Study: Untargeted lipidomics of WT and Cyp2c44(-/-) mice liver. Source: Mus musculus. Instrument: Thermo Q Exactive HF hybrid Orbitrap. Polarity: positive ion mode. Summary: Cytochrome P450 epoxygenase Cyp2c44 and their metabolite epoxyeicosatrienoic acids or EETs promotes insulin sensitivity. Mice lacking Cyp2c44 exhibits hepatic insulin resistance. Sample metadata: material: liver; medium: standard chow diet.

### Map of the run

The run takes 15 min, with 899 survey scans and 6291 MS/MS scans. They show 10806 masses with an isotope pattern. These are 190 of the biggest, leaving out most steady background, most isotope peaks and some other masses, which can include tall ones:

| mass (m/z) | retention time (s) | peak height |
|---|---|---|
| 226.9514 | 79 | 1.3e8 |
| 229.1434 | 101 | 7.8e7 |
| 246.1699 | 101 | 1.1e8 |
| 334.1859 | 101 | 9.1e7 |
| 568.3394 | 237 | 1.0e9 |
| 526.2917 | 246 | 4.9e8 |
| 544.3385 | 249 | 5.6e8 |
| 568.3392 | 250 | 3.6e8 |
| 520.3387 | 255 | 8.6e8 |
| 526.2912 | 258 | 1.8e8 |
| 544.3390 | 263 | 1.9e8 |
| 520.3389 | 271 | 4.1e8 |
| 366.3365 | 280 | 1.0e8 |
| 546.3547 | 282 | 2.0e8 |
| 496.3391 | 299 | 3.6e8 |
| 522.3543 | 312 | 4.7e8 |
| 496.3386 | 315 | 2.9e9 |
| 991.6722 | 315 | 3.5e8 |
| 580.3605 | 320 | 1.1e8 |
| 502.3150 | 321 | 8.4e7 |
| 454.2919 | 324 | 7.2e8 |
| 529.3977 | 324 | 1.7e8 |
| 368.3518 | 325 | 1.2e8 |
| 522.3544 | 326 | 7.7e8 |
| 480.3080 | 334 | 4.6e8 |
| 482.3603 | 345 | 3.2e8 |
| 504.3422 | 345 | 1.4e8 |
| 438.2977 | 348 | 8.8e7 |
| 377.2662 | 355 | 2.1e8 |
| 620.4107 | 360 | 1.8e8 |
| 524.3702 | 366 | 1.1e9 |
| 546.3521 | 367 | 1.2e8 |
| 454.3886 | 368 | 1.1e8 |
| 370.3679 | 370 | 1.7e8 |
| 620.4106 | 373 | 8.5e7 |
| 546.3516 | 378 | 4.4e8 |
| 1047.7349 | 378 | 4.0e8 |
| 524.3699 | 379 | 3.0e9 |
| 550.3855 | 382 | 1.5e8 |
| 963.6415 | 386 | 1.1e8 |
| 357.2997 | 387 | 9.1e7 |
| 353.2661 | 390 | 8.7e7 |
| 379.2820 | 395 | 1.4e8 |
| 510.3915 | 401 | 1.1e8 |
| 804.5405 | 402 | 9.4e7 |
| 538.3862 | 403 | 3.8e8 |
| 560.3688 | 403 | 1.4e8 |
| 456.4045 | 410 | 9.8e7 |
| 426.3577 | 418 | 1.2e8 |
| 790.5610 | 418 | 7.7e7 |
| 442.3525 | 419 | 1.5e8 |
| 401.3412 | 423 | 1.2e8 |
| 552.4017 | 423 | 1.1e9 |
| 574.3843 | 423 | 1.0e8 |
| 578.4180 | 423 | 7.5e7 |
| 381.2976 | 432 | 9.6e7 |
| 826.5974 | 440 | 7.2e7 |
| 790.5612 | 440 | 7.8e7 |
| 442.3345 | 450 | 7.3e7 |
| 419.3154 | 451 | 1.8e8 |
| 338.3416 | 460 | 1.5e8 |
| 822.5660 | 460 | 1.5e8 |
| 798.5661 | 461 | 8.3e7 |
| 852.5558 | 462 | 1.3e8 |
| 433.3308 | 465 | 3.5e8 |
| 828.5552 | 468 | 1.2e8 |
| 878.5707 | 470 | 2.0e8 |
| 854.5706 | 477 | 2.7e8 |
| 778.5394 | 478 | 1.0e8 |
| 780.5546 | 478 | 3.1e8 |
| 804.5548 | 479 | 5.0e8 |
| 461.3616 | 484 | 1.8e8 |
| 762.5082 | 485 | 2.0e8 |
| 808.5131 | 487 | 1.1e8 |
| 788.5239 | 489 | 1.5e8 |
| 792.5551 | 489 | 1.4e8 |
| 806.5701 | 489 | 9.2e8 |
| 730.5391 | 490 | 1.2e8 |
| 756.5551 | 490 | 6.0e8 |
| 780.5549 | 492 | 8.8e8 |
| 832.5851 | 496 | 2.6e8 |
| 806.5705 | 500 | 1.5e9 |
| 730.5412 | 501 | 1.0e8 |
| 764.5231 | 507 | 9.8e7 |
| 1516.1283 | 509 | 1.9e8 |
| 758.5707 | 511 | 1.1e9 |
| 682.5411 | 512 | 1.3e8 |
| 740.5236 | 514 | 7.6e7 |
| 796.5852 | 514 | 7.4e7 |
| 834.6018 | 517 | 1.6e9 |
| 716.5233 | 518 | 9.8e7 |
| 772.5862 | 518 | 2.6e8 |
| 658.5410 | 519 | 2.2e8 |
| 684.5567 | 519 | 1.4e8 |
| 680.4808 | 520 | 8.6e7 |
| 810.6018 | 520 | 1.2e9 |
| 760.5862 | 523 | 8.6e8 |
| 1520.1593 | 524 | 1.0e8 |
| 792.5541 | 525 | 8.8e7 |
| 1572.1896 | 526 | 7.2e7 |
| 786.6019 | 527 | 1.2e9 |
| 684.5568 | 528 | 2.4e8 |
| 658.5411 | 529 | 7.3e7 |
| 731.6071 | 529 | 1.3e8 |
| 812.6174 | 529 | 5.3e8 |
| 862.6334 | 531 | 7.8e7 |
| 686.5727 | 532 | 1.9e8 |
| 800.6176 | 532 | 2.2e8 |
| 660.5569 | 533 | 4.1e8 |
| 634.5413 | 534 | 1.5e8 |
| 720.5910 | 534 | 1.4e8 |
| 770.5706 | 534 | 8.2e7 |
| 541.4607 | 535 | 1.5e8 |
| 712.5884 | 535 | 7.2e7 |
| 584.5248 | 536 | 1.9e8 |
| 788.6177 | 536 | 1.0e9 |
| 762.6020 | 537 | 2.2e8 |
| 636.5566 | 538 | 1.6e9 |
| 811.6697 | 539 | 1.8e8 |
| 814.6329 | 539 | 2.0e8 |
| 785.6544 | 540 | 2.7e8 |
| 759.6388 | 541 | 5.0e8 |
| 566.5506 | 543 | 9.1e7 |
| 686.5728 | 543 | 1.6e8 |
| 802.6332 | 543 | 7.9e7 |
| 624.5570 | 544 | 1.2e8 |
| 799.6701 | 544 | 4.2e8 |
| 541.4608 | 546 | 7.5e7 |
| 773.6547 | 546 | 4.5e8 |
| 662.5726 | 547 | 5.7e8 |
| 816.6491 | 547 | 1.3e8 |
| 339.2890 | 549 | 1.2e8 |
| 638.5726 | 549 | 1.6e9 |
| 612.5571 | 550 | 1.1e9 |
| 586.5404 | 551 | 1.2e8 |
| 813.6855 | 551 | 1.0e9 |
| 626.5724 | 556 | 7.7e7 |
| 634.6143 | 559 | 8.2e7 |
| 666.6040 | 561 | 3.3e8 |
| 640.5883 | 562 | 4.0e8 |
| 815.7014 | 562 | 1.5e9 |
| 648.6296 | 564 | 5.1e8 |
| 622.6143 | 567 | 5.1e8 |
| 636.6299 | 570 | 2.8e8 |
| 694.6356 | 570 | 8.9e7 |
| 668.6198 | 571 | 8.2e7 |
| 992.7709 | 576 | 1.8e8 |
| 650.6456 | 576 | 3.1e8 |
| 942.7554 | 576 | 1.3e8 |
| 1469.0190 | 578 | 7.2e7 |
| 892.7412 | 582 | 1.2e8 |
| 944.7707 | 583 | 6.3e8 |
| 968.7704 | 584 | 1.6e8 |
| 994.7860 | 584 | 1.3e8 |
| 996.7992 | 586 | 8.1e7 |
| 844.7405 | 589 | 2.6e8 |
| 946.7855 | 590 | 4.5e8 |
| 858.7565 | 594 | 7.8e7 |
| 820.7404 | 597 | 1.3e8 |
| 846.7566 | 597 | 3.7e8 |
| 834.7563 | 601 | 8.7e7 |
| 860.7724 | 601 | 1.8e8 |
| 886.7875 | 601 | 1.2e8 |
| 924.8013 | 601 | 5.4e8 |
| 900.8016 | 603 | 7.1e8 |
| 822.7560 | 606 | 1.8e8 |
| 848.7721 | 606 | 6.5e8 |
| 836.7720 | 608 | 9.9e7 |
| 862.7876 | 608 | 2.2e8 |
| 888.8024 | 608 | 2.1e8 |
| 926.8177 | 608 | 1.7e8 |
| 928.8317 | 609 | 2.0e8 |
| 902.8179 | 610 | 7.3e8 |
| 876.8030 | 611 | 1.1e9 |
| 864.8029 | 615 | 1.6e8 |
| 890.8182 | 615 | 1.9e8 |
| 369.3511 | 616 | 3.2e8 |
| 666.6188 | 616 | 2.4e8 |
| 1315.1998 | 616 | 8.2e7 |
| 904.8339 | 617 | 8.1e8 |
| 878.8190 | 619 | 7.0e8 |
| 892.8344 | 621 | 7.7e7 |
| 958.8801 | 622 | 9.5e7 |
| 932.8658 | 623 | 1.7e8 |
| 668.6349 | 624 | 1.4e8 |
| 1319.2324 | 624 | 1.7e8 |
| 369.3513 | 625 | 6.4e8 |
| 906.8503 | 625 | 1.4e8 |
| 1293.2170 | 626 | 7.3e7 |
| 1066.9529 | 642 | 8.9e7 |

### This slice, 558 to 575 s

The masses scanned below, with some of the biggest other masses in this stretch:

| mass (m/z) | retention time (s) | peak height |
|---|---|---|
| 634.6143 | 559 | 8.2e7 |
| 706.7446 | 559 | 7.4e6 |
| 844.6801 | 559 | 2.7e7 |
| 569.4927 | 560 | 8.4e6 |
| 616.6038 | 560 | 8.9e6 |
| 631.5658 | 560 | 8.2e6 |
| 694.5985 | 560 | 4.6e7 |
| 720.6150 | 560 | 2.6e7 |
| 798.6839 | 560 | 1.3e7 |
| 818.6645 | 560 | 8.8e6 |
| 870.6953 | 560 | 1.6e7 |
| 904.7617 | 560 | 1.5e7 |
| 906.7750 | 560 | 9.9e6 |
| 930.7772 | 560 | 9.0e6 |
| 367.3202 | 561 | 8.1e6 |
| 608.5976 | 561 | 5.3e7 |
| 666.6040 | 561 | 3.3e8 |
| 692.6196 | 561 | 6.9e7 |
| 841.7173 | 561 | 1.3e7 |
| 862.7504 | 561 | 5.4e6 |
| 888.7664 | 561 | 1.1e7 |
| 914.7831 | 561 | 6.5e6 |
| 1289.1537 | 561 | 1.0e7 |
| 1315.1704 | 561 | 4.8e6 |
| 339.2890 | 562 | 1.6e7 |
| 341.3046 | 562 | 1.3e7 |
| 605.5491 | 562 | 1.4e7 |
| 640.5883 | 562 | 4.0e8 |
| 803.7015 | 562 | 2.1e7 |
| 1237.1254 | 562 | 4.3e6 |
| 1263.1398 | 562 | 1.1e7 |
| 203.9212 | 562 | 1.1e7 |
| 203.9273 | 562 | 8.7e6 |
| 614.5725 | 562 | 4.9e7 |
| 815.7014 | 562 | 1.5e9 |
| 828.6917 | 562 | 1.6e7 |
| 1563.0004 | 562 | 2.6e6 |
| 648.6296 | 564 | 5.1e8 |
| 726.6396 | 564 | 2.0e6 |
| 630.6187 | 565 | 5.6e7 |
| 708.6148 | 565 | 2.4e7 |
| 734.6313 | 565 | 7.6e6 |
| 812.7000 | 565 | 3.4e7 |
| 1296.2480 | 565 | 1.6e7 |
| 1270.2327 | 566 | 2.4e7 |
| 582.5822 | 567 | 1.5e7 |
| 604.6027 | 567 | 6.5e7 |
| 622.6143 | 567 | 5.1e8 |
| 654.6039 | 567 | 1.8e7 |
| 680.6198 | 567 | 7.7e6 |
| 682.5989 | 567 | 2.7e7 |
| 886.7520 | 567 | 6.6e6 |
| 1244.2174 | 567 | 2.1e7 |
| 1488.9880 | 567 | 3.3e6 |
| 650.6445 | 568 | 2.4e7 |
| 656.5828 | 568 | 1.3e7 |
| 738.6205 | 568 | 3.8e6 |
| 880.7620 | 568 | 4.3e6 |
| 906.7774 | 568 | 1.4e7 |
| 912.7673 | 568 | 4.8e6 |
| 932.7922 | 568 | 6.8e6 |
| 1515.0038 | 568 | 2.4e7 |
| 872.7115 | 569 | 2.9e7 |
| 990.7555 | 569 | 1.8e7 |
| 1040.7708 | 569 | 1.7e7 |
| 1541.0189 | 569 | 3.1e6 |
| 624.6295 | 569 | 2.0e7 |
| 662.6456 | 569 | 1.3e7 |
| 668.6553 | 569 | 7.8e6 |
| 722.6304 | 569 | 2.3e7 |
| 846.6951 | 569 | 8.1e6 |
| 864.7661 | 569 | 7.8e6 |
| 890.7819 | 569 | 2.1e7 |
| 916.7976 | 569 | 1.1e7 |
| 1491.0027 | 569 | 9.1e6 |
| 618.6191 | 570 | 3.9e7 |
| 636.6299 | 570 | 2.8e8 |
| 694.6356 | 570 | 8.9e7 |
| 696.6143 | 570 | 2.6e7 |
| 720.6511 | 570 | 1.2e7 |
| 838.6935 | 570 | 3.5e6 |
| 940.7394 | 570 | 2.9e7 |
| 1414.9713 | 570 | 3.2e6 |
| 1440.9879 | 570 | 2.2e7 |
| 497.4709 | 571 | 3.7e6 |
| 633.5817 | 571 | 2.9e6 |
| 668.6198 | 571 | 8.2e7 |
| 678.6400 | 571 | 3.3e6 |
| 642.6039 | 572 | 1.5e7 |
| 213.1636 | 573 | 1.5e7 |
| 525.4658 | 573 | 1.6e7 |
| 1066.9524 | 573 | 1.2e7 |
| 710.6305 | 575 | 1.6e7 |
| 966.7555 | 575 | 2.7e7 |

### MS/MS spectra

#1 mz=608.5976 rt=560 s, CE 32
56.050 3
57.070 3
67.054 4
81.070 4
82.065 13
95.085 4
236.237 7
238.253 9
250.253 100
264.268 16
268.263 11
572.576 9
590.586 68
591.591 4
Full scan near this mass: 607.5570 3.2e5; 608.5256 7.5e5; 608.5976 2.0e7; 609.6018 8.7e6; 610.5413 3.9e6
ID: C39H78NO3+; most likely C39H77NO3 as [M+H]+. No structure assigned. Estimated probability 0.91. Likely class: Sphingolipids.
Peak formulas, by exact mass:
  81.070: C6H9+
  82.065: C5H8N+
  236.237: C16H30N+
  238.253: C16H32N+
  250.253: C17H32N+
  264.268: C18H34N+
  268.263: C17H34NO+
  572.576: C39H74NO+ loss of 2 H2O
  590.586: C39H76NO2+ loss of H2O

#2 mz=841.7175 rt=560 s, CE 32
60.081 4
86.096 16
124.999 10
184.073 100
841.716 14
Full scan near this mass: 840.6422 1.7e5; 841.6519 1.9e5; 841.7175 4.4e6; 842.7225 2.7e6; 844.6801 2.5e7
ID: Level 3: SM 44:2;O2 | C49H97N2O6P | [M+H]+.
Peak formulas, by exact mass:
  86.096: C5H12N+
  124.999: C2H6O4P+
  184.073: C5H15NO4P+
  841.716: precursor

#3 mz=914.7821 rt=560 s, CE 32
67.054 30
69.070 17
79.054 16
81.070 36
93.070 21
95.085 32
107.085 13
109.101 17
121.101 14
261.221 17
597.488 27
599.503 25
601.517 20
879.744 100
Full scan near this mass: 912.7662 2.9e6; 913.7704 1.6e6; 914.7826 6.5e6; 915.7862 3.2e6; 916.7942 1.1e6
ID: C57H104NO7+; most likely C57H100O7 as [M+NH4]+. No structure assigned. Estimated probability 0.95. Likely class: Glycerolipids.
Peak formulas, by exact mass:
  67.054: C5H7+
  69.070: C5H9+
  79.054: C6H7+
  81.070: C6H9+
  93.070: C7H9+
  95.085: C7H11+
  107.085: C8H11+
  109.101: C8H13+
  261.221: C18H29O+
  597.488: C39H65O4+
  599.503: C39H67O4+
  601.517: C39H69O4+
  879.744: C57H99O6+ loss of H2O + NH3

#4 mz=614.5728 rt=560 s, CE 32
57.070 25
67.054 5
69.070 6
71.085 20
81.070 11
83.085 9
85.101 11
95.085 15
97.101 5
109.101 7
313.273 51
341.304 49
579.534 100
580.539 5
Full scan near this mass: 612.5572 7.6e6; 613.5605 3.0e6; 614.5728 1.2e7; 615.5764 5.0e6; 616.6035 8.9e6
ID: diacylglycerol; DG 16:0_18:0; C37H72O5; [M+NH4]+.
Peak formulas, by exact mass:
  57.070: C4H9+
  67.054: C5H7+
  69.070: C5H9+
  71.085: C5H11+
  81.070: C6H9+
  83.085: C6H11+
  85.101: C6H13+
  95.085: C7H11+
  97.101: C7H13+
  109.101: C8H13+
  313.273: C19H37O3+
  341.304: C21H41O3+
  579.534: C37H71O4+ loss of H2O + NH3

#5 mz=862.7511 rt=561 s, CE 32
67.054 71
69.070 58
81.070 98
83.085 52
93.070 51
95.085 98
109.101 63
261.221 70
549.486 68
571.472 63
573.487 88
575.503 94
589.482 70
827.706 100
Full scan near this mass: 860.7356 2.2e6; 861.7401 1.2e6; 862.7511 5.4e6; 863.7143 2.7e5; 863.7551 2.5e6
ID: Ion formula probably C53H100NO7+.
Peak formulas, by exact mass:
  67.054: C5H7+
  69.070: C5H9+
  81.070: C6H9+
  83.085: C6H11+
  93.070: C7H9+
  95.085: C7H11+
  109.101: C8H13+
  261.221: C18H29O+
  549.486: C35H65O4+
  573.487: C37H65O4+
  575.503: C37H67O4+
  589.482: C37H65O5+
  827.706: C53H95O6+ loss of H2O + NH3

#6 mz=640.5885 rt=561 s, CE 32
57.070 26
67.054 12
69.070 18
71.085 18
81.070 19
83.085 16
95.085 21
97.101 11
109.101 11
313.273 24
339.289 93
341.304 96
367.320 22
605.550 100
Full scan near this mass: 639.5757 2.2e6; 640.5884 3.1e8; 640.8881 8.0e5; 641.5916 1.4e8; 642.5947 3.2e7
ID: Lipid: DG 18:0_18:1 (C39H74O5, [M+NH4]+).
Peak formulas, by exact mass:
  57.070: C4H9+
  67.054: C5H7+
  69.070: C5H9+
  71.085: C5H11+
  81.070: C6H9+
  83.085: C6H11+
  95.085: C7H11+
  97.101: C7H13+
  109.101: C8H13+
  313.273: C19H37O3+
  339.289: C21H39O3+
  341.304: C21H41O3+
  367.320: C23H43O3+
  605.550: C39H73O4+ loss of H2O + NH3

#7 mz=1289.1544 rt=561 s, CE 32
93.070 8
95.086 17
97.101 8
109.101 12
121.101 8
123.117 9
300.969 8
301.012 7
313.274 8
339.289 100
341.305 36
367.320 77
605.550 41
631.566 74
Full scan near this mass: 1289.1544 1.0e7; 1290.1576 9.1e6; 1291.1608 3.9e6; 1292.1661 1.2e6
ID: Small ions: 109.101 C8H13+, 97.101 C7H13+, 95.086 C7H11+, 93.070 C7H9+. No confident formula. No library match.

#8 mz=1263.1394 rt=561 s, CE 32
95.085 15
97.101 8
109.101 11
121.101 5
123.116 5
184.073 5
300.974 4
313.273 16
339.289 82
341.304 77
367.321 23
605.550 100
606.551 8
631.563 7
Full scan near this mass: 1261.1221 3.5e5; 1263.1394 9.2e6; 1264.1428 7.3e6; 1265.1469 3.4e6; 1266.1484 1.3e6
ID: Elutes with scan 6, and the two masses fit one molecule, C39H74O5, as [M+NH4]+ there and [2M+NH4]+ here. The ion is then C78H152NO10+.
Peak formulas, by exact mass:
  95.085: C7H11+
  97.101: C7H13+
  109.101: C8H13+
  313.273: C19H37O3+
  339.289: C21H39O3+
  341.304: C21H41O3+
  367.321: C23H43O3+

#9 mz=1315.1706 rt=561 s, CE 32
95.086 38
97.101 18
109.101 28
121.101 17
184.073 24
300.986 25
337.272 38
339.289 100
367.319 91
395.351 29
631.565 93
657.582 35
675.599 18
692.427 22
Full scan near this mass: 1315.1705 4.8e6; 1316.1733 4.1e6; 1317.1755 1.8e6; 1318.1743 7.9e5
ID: Ion formula probably C82H156NO10+.
Peak formulas, by exact mass:
  95.086: C7H11+
  97.101: C7H13+
  109.101: C8H13+
  337.272: C21H37O3+
  339.289: C21H39O3+
  367.319: C23H43O3+
  395.351: C25H47O3+

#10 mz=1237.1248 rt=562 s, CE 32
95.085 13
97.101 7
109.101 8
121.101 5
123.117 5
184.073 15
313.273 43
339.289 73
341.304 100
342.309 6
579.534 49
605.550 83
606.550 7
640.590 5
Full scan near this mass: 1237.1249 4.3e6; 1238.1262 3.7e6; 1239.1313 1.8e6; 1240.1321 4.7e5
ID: Small ions: 109.101 C8H13+, 97.101 C7H13+, 95.085 C7H11+. No confident formula. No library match.

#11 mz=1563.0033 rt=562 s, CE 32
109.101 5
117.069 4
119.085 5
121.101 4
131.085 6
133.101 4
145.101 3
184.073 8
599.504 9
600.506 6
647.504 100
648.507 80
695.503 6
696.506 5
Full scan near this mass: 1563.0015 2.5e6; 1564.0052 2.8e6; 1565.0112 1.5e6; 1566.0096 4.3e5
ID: Ion formula probably C89H146NO17P2+. Some main peaks are unassigned, so the spectrum may be mixed.

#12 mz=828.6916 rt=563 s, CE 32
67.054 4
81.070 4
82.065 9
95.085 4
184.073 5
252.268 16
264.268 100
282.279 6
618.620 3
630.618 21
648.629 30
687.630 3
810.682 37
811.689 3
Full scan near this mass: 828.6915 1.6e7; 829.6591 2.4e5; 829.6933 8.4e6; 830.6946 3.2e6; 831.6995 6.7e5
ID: C48H94NO9+; most likely C48H93NO9 as [M+H]+. No structure assigned. Estimated probability 0.97. Likely class: Sphingolipids.
Peak formulas, by exact mass:
  81.070: C6H9+
  82.065: C5H8N+
  95.085: C7H11+
  252.268: C17H34N+
  264.268: C18H34N+
  282.279: C18H36NO+
  630.618: C42H80NO2+
  648.629: C42H82NO3+
  810.682: C48H92NO8+ loss of H2O

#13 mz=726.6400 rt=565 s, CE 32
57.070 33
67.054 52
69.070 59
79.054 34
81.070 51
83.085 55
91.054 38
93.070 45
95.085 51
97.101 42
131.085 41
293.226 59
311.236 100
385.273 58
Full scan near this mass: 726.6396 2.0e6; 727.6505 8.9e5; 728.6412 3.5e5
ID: C47H84NO4+; most likely C47H80O4 as [M+NH4]+. No structure assigned. Estimated probability 0.99. Likely class: Glycerolipids.
Peak formulas, by exact mass:
  57.070: C4H9+
  67.054: C5H7+
  69.070: C5H9+
  79.054: C6H7+
  81.070: C6H9+
  83.085: C6H11+
  91.054: C7H7+
  93.070: C7H9+
  95.085: C7H11+
  97.101: C7H13+
  131.085: C10H11+
  293.226: C22H29+
  311.236: C22H31O+
  385.273: C25H37O3+

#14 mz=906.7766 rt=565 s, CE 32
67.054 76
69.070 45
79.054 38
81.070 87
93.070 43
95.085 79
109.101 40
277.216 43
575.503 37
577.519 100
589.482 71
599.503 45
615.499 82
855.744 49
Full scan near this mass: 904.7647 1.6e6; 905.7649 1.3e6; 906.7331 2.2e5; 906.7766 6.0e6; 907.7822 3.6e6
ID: Ion formula probably C55H104NO8+.
Peak formulas, by exact mass:
  67.054: C5H7+
  69.070: C5H9+
  79.054: C6H7+
  81.070: C6H9+
  93.070: C7H9+
  95.085: C7H11+
  109.101: C8H13+
  277.216: C18H29O2+
  575.503: C37H67O4+
  577.519: C37H69O4+
  589.482: C37H65O5+

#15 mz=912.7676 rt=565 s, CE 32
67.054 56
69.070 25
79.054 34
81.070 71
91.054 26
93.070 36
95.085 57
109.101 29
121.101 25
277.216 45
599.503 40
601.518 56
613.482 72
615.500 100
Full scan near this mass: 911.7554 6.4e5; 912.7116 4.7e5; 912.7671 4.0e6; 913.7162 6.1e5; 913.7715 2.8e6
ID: Ion formula probably C57H102NO7+.
Peak formulas, by exact mass:
  67.054: C5H7+
  69.070: C5H9+
  79.054: C6H7+
  81.070: C6H9+
  91.054: C7H7+
  93.070: C7H9+
  95.085: C7H11+
  109.101: C8H13+
  277.216: C18H29O2+
  599.503: C39H67O4+
  601.518: C39H69O4+
  613.482: C39H65O5+
  615.500: C39H67O5+

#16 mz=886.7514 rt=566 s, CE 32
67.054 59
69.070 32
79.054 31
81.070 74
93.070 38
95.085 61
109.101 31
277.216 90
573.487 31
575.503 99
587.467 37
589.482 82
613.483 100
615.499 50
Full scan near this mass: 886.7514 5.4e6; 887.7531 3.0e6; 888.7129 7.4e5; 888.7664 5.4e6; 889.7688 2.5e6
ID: Ion formula probably C55H100NO7+.
Peak formulas, by exact mass:
  67.054: C5H7+
  69.070: C5H9+
  79.054: C6H7+
  81.070: C6H9+
  93.070: C7H9+
  95.085: C7H11+
  109.101: C8H13+
  277.216: C18H29O2+
  573.487: C37H65O4+
  575.503: C37H67O4+
  587.467: C37H63O5+
  589.482: C37H65O5+
  613.483: C39H65O5+
  615.499: C39H67O5+

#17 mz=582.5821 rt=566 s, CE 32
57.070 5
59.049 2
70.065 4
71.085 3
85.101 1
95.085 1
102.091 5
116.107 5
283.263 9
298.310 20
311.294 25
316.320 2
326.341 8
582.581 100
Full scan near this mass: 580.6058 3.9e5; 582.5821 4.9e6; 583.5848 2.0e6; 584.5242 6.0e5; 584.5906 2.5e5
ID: Ranked ion formulas (unconfirmed): C37H76NO3+, score 0.83. If C37H76NO3+: assigned product ions: 326.341 C21H44NO+, 316.320 C19H42NO2+, 311.294 C20H39O2+, 298.310 C19H40NO+, 283.263 C18H35O2+, 116.107 C6H14NO+, 102.091 C5H12NO+, 95.085 C7H11+, 85.101 C6H13+, 71.085 C5H11+, 70.065 C4H8N+, 59.049 C3H7O+, 57.070 C4H9+. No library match.

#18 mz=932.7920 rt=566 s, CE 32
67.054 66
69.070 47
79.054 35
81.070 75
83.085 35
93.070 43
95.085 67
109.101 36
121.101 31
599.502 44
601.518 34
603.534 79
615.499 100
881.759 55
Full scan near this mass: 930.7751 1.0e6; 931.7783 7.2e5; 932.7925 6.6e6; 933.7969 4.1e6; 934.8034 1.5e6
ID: Ion formula probably C57H106NO8+.
Peak formulas, by exact mass:
  67.054: C5H7+
  69.070: C5H9+
  79.054: C6H7+
  81.070: C6H9+
  83.085: C6H11+
  93.070: C7H9+
  95.085: C7H11+
  109.101: C8H13+
  599.502: C39H67O4+
  601.518: C39H69O4+
  603.534: C39H71O4+
  615.499: C39H67O5+

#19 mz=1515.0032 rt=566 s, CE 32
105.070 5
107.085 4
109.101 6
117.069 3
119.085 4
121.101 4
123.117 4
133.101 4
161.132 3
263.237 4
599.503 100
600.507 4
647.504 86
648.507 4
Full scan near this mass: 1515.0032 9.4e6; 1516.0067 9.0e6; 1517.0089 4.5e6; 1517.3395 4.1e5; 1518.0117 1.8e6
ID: Ion formula probably C85H146NO17P2+. Some main peaks are unassigned, so the spectrum may be mixed.

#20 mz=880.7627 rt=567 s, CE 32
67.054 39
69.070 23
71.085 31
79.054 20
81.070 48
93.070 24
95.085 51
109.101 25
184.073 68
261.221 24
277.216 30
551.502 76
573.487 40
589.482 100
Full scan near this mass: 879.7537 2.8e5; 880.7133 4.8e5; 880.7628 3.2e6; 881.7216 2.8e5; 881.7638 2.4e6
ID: Small ions: 109.101 C8H13+, 95.085 C7H11+, 93.070 C7H9+, 81.070 C6H9+, 79.054 C6H7+, 71.085 C5H11+, 69.070 C5H9+, 67.054 C5H7+. No confident formula. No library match.

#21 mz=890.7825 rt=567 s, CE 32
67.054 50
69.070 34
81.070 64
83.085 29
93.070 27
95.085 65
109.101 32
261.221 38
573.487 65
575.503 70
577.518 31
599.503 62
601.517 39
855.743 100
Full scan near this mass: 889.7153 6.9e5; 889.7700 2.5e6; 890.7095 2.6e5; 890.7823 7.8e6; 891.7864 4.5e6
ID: C55H104NO7+; most likely C55H100O7 as [M+NH4]+. No structure assigned. Estimated probability 0.90. Likely class: Glycerolipids.
Peak formulas, by exact mass:
  67.054: C5H7+
  69.070: C5H9+
  81.070: C6H9+
  83.085: C6H11+
  93.070: C7H9+
  95.085: C7H11+
  109.101: C8H13+
  261.221: C18H29O+
  573.487: C37H65O4+
  575.503: C37H67O4+
  577.518: C37H69O4+
  601.517: C39H69O4+
  855.743: C55H99O6+ loss of H2O + NH3

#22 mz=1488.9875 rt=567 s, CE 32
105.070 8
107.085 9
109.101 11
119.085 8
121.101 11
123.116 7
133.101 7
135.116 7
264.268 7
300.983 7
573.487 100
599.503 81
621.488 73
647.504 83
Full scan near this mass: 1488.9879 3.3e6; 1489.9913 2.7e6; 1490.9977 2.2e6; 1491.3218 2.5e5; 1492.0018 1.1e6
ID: Ion formula probably C83H144NO17P2+. Some main peaks are unassigned, so the spectrum may be mixed.

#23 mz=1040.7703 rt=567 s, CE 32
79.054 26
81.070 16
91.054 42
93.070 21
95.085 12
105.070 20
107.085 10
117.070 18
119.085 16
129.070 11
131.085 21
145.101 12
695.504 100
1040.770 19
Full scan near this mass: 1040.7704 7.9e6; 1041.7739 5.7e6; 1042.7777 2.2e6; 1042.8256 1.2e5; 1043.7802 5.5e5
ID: Ion formula probably C69H102NO6+.
Peak formulas, by exact mass:
  79.054: C6H7+
  81.070: C6H9+
  91.054: C7H7+
  93.070: C7H9+
  95.085: C7H11+
  105.070: C8H9+
  107.085: C8H11+
  117.070: C9H9+
  119.085: C9H11+
  129.070: C10H9+
  131.085: C10H11+
  145.101: C11H13+
  695.504: C47H67O4+
  1040.770: precursor

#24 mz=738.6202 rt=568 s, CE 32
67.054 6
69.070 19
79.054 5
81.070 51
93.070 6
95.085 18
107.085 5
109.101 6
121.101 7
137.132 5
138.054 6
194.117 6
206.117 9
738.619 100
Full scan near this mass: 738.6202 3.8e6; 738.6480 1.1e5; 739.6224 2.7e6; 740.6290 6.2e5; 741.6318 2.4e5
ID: Ion formula probably C51H80NO2+. Estimated probability 0.53.
Peak formulas, by exact mass:
  67.054: C5H7+
  69.070: C5H9+
  79.054: C6H7+
  81.070: C6H9+
  93.070: C7H9+
  95.085: C7H11+
  107.085: C8H11+
  109.101: C8H13+
  137.132: C10H17+
  138.054: C7H8NO2+
  194.117: C11H16NO2+
  206.117: C12H16NO2+
  738.619: precursor

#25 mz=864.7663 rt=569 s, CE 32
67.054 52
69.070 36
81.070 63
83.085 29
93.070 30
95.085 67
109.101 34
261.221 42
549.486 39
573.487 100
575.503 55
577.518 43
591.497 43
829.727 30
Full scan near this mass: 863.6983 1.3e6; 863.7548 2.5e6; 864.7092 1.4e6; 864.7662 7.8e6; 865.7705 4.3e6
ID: Ion formula probably C53H102NO7+. Estimated probability 0.61.
Peak formulas, by exact mass:
  67.054: C5H7+
  69.070: C5H9+
  81.070: C6H9+
  83.085: C6H11+
  93.070: C7H9+
  95.085: C7H11+
  109.101: C8H13+
  261.221: C18H29O+
  549.486: C35H65O4+
  575.503: C37H67O4+
  577.518: C37H69O4+
  591.497: C37H67O5+
  829.727: C53H97O6+ loss of H2O + NH3

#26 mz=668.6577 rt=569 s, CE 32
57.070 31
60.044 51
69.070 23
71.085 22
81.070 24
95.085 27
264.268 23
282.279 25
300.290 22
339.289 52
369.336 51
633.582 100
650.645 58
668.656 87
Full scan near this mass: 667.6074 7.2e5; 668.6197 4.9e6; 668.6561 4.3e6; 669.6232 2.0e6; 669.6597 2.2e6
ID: Ion formula probably C42H86NO4+. Estimated probability 0.56. The spectrum may be mixed.
Peak formulas, by exact mass:
  57.070: C4H9+
  60.044: C2H6NO+
  69.070: C5H9+
  71.085: C5H11+
  81.070: C6H9+
  95.085: C7H11+
  264.268: C18H34N+
  282.279: C18H36NO+
  300.290: C18H38NO2+
  339.289: C21H39O3+
  369.336: C23H45O3+
  650.645: C42H84NO3+ loss of H2O
  668.656: precursor

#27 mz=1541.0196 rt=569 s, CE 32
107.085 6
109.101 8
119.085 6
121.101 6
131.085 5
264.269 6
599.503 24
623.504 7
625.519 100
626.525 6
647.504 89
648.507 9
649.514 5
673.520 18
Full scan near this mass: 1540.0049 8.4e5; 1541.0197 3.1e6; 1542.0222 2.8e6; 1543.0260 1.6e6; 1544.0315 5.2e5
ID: Ion formula probably C87H148NO17P2+. Some main peaks are unassigned, so the spectrum may be mixed.

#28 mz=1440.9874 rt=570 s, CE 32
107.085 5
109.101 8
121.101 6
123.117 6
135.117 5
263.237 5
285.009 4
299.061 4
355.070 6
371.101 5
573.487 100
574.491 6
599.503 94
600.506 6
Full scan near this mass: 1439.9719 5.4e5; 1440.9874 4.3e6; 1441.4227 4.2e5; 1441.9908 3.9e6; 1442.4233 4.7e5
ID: Ion formula probably C79H144NO17P2+. Some main peaks are unassigned, so the spectrum may be mixed.

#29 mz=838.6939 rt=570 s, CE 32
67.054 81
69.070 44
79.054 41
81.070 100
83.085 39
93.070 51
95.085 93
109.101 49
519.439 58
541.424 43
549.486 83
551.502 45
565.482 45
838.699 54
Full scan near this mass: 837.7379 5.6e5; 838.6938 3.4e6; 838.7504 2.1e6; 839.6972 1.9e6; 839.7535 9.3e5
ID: Small ions: 109.101 C8H13+, 95.085 C7H11+, 93.070 C7H9+, 83.085 C6H11+, 81.070 C6H9+, 79.054 C6H7+, 69.070 C5H9+, 67.054 C5H7+. No confident formula. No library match.

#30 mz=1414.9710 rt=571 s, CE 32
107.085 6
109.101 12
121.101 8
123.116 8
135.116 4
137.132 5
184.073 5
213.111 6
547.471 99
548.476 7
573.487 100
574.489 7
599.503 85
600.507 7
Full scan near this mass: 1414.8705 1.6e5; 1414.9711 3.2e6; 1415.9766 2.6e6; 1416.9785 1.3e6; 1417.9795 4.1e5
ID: Ion formula probably C77H142NO17P2+. Some main peaks are unassigned, so the spectrum may be mixed.

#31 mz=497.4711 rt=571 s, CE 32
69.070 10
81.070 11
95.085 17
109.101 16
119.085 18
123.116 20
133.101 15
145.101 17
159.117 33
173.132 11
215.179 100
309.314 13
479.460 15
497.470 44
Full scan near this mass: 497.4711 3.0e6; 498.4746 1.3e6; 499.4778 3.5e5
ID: Ion formula probably C35H61O+. Estimated probability 0.62.
Peak formulas, by exact mass:
  69.070: C5H9+
  81.070: C6H9+
  95.085: C7H11+
  109.101: C8H13+
  119.085: C9H11+
  133.101: C10H13+
  145.101: C11H13+
  159.117: C12H15+
  173.132: C13H17+
  215.179: C16H23+
  309.314: C21H41O+
  479.460: C35H59+ loss of H2O
  497.470: precursor

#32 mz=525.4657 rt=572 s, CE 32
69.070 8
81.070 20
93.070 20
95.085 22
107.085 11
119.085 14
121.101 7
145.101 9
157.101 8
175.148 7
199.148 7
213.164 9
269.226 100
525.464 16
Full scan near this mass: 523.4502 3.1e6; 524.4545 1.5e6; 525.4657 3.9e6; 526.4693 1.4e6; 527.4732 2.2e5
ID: [M+H]+ of C36H60O2; a weak lead is VAE 16:0, CCCCCCCCCCCCCCCC(=O)OCC=C(C)C=CC=C(C)C=CC1=C(C)CCCC1(C)C or something close to it. Estimated probability 0.60. Likely class: Prenol lipids.
Peak formulas, by exact mass:
  69.070: C5H9+
  81.070: C6H9+
  93.070: C7H9+
  95.085: C7H11+
  107.085: C8H11+
  119.085: C9H11+
  145.101: C11H13+
  157.101: C12H13+
  175.148: C13H19+
  199.148: C15H19+
  213.164: C16H21+
  269.226: C20H29+
  525.464: precursor

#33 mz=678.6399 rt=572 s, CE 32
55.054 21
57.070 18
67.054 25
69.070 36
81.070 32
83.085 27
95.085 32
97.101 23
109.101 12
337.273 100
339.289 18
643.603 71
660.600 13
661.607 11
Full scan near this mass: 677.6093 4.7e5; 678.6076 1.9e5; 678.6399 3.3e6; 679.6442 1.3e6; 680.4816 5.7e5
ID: C43H84NO4+; most likely C43H80O4 as [M+NH4]+. No structure assigned. Estimated probability 1.00. Likely class: Glycerolipids.
Peak formulas, by exact mass:
  55.054: C4H7+
  57.070: C4H9+
  67.054: C5H7+
  69.070: C5H9+
  81.070: C6H9+
  83.085: C6H11+
  95.085: C7H11+
  97.101: C7H13+
  109.101: C8H13+
  337.273: C21H37O3+
  339.289: C21H39O3+
  643.603: C43H79O3+ loss of H2O + NH3
  660.600: C43H80O4+•

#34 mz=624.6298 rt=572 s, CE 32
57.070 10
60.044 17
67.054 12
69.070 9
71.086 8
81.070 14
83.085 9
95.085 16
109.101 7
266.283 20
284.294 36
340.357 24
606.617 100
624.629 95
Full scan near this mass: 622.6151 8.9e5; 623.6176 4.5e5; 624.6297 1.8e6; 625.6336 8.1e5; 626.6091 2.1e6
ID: Level 3: C40H81NO3 | [M+H]+ | Cer 40:0;O2 or isomer. Class: ceramide.
Peak formulas, by exact mass:
  95.085: C7H11+
  109.101: C8H13+
  266.283: C18H36N+
  284.294: C18H38NO+
  340.357: C22H46NO+
  606.617: C40H80NO2+ loss of H2O
  624.629: precursor

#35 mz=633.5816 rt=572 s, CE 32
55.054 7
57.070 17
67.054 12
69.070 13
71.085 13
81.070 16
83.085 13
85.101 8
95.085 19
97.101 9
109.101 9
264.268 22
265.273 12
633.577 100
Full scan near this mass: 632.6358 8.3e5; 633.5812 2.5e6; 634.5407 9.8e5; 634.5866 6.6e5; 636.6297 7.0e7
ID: Small ions: 109.101 C8H13+, 97.101 C7H13+, 95.085 C7H11+, 85.101 C6H13+, 83.085 C6H11+, 81.070 C6H9+, 71.085 C5H11+, 69.070 C5H9+, 67.054 C5H7+, 57.070 C4H9+, 55.054 C4H7+. Ranked ion formulas (unconfirmed): C42H73N4+, score 0.09. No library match.

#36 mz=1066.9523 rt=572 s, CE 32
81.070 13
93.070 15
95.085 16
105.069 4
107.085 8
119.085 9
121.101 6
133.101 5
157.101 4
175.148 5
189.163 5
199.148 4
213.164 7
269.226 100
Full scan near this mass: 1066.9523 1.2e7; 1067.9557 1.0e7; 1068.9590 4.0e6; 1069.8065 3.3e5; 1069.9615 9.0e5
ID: Elutes with scan 32, and the two masses fit one molecule, C36H60O2, as [M+H]+ there and [2M+NH4]+ here. [2M+NH4]+ of C36H60O2; a weak lead is VAE 16:0, CCCCCCCCCCCCCCCC(=O)OCC=C(C)C=CC=C(C)C=CC1=C(C)CCCC1(C)C or something close to it. Another ion of the same compound would help confirm this. Estimated probability 0.56.
Peak formulas, by exact mass:
  81.070: C6H9+
  93.070: C7H9+
  95.085: C7H11+
  107.085: C8H11+
  119.085: C9H11+
  133.101: C10H13+
  175.148: C13H19+
  189.163: C14H21+
  213.164: C16H21+
  269.226: C20H29+

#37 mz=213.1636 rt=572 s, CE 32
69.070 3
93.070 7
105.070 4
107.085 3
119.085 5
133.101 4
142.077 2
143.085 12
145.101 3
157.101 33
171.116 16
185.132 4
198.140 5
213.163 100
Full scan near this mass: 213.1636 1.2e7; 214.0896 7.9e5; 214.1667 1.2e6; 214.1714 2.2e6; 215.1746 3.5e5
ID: Ion formula probably C16H21+. May be an in-source fragment. Estimated probability 0.80.
Peak formulas, by exact mass:
  69.070: C5H9+
  93.070: C7H9+
  105.070: C8H9+
  107.085: C8H11+
  119.085: C9H11+ loss of C7H10
  133.101: C10H13+ loss of C6H8
  143.085: C11H11+ loss of C5H10
  145.101: C11H13+ loss of C5H8
  157.101: C12H13+ loss of C4H8
  171.116: C13H15+ loss of C3H6
  185.132: C14H17+ loss of C2H4
  198.140: C15H18+•
  213.163: precursor

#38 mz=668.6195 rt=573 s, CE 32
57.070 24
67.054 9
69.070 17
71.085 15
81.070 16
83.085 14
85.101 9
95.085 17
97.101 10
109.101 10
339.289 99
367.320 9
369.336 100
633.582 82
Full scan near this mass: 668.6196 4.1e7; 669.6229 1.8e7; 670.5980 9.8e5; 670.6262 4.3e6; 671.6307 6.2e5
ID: diacylglycerol; DG 18:1_20:0; C41H78O5; [M+NH4]+. Chain lengths come from the fragments; sn-positions and double-bond positions are open.
Peak formulas, by exact mass:
  57.070: C4H9+
  67.054: C5H7+
  69.070: C5H9+
  71.085: C5H11+
  81.070: C6H9+
  83.085: C6H11+
  85.101: C6H13+
  95.085: C7H11+
  97.101: C7H13+
  109.101: C8H13+
  339.289: C21H39O3+
  367.320: C23H43O3+
  369.336: C23H45O3+
  633.582: C41H77O4+ loss of H2O + NH3

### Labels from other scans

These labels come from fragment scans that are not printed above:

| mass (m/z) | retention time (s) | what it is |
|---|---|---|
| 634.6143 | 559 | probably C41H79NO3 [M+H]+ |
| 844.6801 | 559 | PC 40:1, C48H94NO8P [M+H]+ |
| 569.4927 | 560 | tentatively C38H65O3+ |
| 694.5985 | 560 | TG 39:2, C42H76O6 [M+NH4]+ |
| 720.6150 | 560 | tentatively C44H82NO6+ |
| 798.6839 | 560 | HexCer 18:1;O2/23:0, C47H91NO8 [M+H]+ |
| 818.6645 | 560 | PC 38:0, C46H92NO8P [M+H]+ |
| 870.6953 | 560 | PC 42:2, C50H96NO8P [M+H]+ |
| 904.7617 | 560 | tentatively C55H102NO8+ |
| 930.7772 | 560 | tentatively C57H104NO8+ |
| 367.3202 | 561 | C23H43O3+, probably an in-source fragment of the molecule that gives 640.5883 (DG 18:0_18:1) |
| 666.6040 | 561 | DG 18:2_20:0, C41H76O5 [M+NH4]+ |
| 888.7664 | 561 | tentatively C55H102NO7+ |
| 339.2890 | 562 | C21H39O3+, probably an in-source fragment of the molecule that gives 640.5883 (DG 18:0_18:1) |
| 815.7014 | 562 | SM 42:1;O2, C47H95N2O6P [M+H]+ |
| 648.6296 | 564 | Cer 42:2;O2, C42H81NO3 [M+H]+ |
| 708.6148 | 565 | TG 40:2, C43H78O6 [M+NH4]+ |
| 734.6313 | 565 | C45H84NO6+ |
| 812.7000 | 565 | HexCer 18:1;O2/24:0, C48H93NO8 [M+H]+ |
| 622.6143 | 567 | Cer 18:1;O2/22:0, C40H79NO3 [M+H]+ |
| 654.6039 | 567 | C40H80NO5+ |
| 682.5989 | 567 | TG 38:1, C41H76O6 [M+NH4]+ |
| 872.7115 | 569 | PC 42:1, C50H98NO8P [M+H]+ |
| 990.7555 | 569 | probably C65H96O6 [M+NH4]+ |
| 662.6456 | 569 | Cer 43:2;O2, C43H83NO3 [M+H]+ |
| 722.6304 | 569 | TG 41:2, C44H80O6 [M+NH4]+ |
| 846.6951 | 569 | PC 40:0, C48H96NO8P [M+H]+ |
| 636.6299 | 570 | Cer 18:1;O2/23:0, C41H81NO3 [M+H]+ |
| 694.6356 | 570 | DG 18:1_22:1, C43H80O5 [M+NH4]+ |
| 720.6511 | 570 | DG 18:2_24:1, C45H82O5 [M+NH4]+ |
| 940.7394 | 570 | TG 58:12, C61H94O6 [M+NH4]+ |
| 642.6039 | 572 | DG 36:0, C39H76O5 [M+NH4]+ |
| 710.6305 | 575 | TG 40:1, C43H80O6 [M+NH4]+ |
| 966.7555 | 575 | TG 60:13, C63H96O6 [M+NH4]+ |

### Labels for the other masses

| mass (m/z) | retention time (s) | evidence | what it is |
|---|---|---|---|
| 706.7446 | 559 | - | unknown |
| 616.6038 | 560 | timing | probably [M+H-H2O]+ of the molecule that gives 634.6143 (C41H79NO3) |
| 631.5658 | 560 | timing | probably [M+H-H2O]+ of the molecule that gives 666.6040 (DG 18:2_20:0) |
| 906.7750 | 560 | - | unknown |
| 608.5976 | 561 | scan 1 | probably C39H77NO3 [M+H]+ |
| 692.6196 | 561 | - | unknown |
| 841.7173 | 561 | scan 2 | SM 44:2;O2, C49H97N2O6P [M+H]+ |
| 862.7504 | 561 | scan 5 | tentatively C53H100NO7+ |
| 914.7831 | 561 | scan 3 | probably C57H100O7 [M+NH4]+ |
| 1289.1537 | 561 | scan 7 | unknown |
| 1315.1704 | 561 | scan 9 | tentatively C82H156NO10+ |
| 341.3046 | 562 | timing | probably an in-source fragment of the molecule that gives 640.5883 (DG 18:0_18:1) |
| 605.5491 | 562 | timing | probably [M+H-H2O]+ of the molecule that gives 640.5883 (DG 18:0_18:1) |
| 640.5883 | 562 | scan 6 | DG 18:0_18:1, C39H74O5 [M+NH4]+ |
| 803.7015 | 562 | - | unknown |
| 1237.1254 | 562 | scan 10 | unknown |
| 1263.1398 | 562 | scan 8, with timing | probably [2M+NH4]+ of the molecule that gives 640.5883 (DG 18:0_18:1) |
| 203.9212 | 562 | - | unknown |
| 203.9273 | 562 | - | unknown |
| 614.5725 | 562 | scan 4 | DG 16:0_18:0, C37H72O5 [M+NH4]+ |
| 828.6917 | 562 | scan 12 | probably C48H93NO9 [M+H]+ |
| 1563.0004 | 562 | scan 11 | tentatively C89H146NO17P2+ (the spectrum may be mixed) |
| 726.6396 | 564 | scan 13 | probably C47H80O4 [M+NH4]+ |
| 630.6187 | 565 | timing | probably [M+H-H2O]+ of the molecule that gives 648.6296 (Cer 42:2;O2) |
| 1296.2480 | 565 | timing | probably [2M+H]+ of the molecule that gives 648.6296 (Cer 42:2;O2) |
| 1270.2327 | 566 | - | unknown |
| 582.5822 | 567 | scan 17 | unknown |
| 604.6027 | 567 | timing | probably [M+H-H2O]+ of the molecule that gives 622.6143 (Cer 18:1;O2/22:0) |
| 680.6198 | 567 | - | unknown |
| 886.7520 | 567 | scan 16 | tentatively C55H100NO7+ |
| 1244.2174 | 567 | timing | probably [2M+H]+ of the molecule that gives 622.6143 (Cer 18:1;O2/22:0) |
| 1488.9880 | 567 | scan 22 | tentatively C83H144NO17P2+ (the spectrum may be mixed) |
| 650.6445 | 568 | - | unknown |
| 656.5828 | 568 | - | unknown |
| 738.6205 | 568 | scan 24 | tentatively C51H80NO2+ |
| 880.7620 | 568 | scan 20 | unknown |
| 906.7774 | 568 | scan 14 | tentatively C55H104NO8+ |
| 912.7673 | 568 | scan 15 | tentatively C57H102NO7+ |
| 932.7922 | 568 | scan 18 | tentatively C57H106NO8+ |
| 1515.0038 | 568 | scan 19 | tentatively C85H146NO17P2+ (the spectrum may be mixed) |
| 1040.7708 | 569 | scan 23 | tentatively C69H102NO6+ |
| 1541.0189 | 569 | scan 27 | tentatively C87H148NO17P2+ (the spectrum may be mixed) |
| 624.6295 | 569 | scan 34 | tentatively Cer 40:0;O2 or an isomer, C40H81NO3 [M+H]+ |
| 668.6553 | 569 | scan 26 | tentatively C42H86NO4+ (the spectrum may be mixed) |
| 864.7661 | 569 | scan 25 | tentatively C53H102NO7+ |
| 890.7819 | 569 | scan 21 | probably C55H100O7 [M+NH4]+ |
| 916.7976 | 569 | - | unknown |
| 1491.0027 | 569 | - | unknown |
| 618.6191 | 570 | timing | probably [M+H-H2O]+ of the molecule that gives 636.6299 (Cer 18:1;O2/23:0) |
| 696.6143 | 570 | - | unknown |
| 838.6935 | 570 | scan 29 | unknown |
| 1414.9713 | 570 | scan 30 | tentatively C77H142NO17P2+ (the spectrum may be mixed) |
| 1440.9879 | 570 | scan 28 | tentatively C79H144NO17P2+ (the spectrum may be mixed) |
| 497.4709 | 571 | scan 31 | tentatively C35H61O+ |
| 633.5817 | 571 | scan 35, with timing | probably [M+H-H2O]+ of the molecule that gives 668.6198 (DG 18:1_20:0) |
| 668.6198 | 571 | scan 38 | DG 18:1_20:0, C41H78O5 [M+NH4]+ |
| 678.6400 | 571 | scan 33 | probably C43H80O4 [M+NH4]+ |
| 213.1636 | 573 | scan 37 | tentatively C16H21+ |
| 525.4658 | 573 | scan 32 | tentatively VAE 16:0 or an isomer, C36H60O2 [M+H]+ |
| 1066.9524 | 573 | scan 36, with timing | probably [2M+NH4]+ of the molecule that gives 525.4658 (tentatively VAE 16:0 or an isomer) |

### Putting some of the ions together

- At 559 s, 2 masses probably come from one molecule, C41H79NO3: 634.6143 [M+H]+ and 616.6038 [M+H-H2O]+.
- At 561 s, 2 masses probably come from one molecule, DG 18:2_20:0 (C41H76O5): 666.6040 [M+NH4]+ and 631.5658 [M+H-H2O]+.
- At 562 s, 6 masses probably come from one molecule, DG 18:0_18:1 (C39H74O5): 640.5883 [M+NH4]+, 605.5491 [M+H-H2O]+, 1263.1398 [2M+NH4]+, 339.2890 fragment, 341.3046 fragment and 367.3202 fragment.
- At 564 s, 3 masses probably come from one molecule, Cer 42:2;O2 (C42H81NO3): 648.6296 [M+H]+, 630.6187 [M+H-H2O]+ and 1296.2480 [2M+H]+.
- At 567 s, 3 masses probably come from one molecule, Cer 18:1;O2/22:0 (C40H79NO3): 622.6143 [M+H]+, 604.6027 [M+H-H2O]+ and 1244.2174 [2M+H]+.
- At 570 s, 2 masses probably come from one molecule, Cer 18:1;O2/23:0 (C41H81NO3): 636.6299 [M+H]+ and 618.6191 [M+H-H2O]+.
- At 571 s, 2 masses probably come from one molecule, DG 18:1_20:0 (C41H78O5): 668.6198 [M+NH4]+ and 633.5817 [M+H-H2O]+.
- At 573 s, 2 masses probably come from one molecule, tentatively VAE 16:0 or an isomer (C36H60O2): 525.4658 [M+H]+ and 1066.9524 [2M+NH4]+.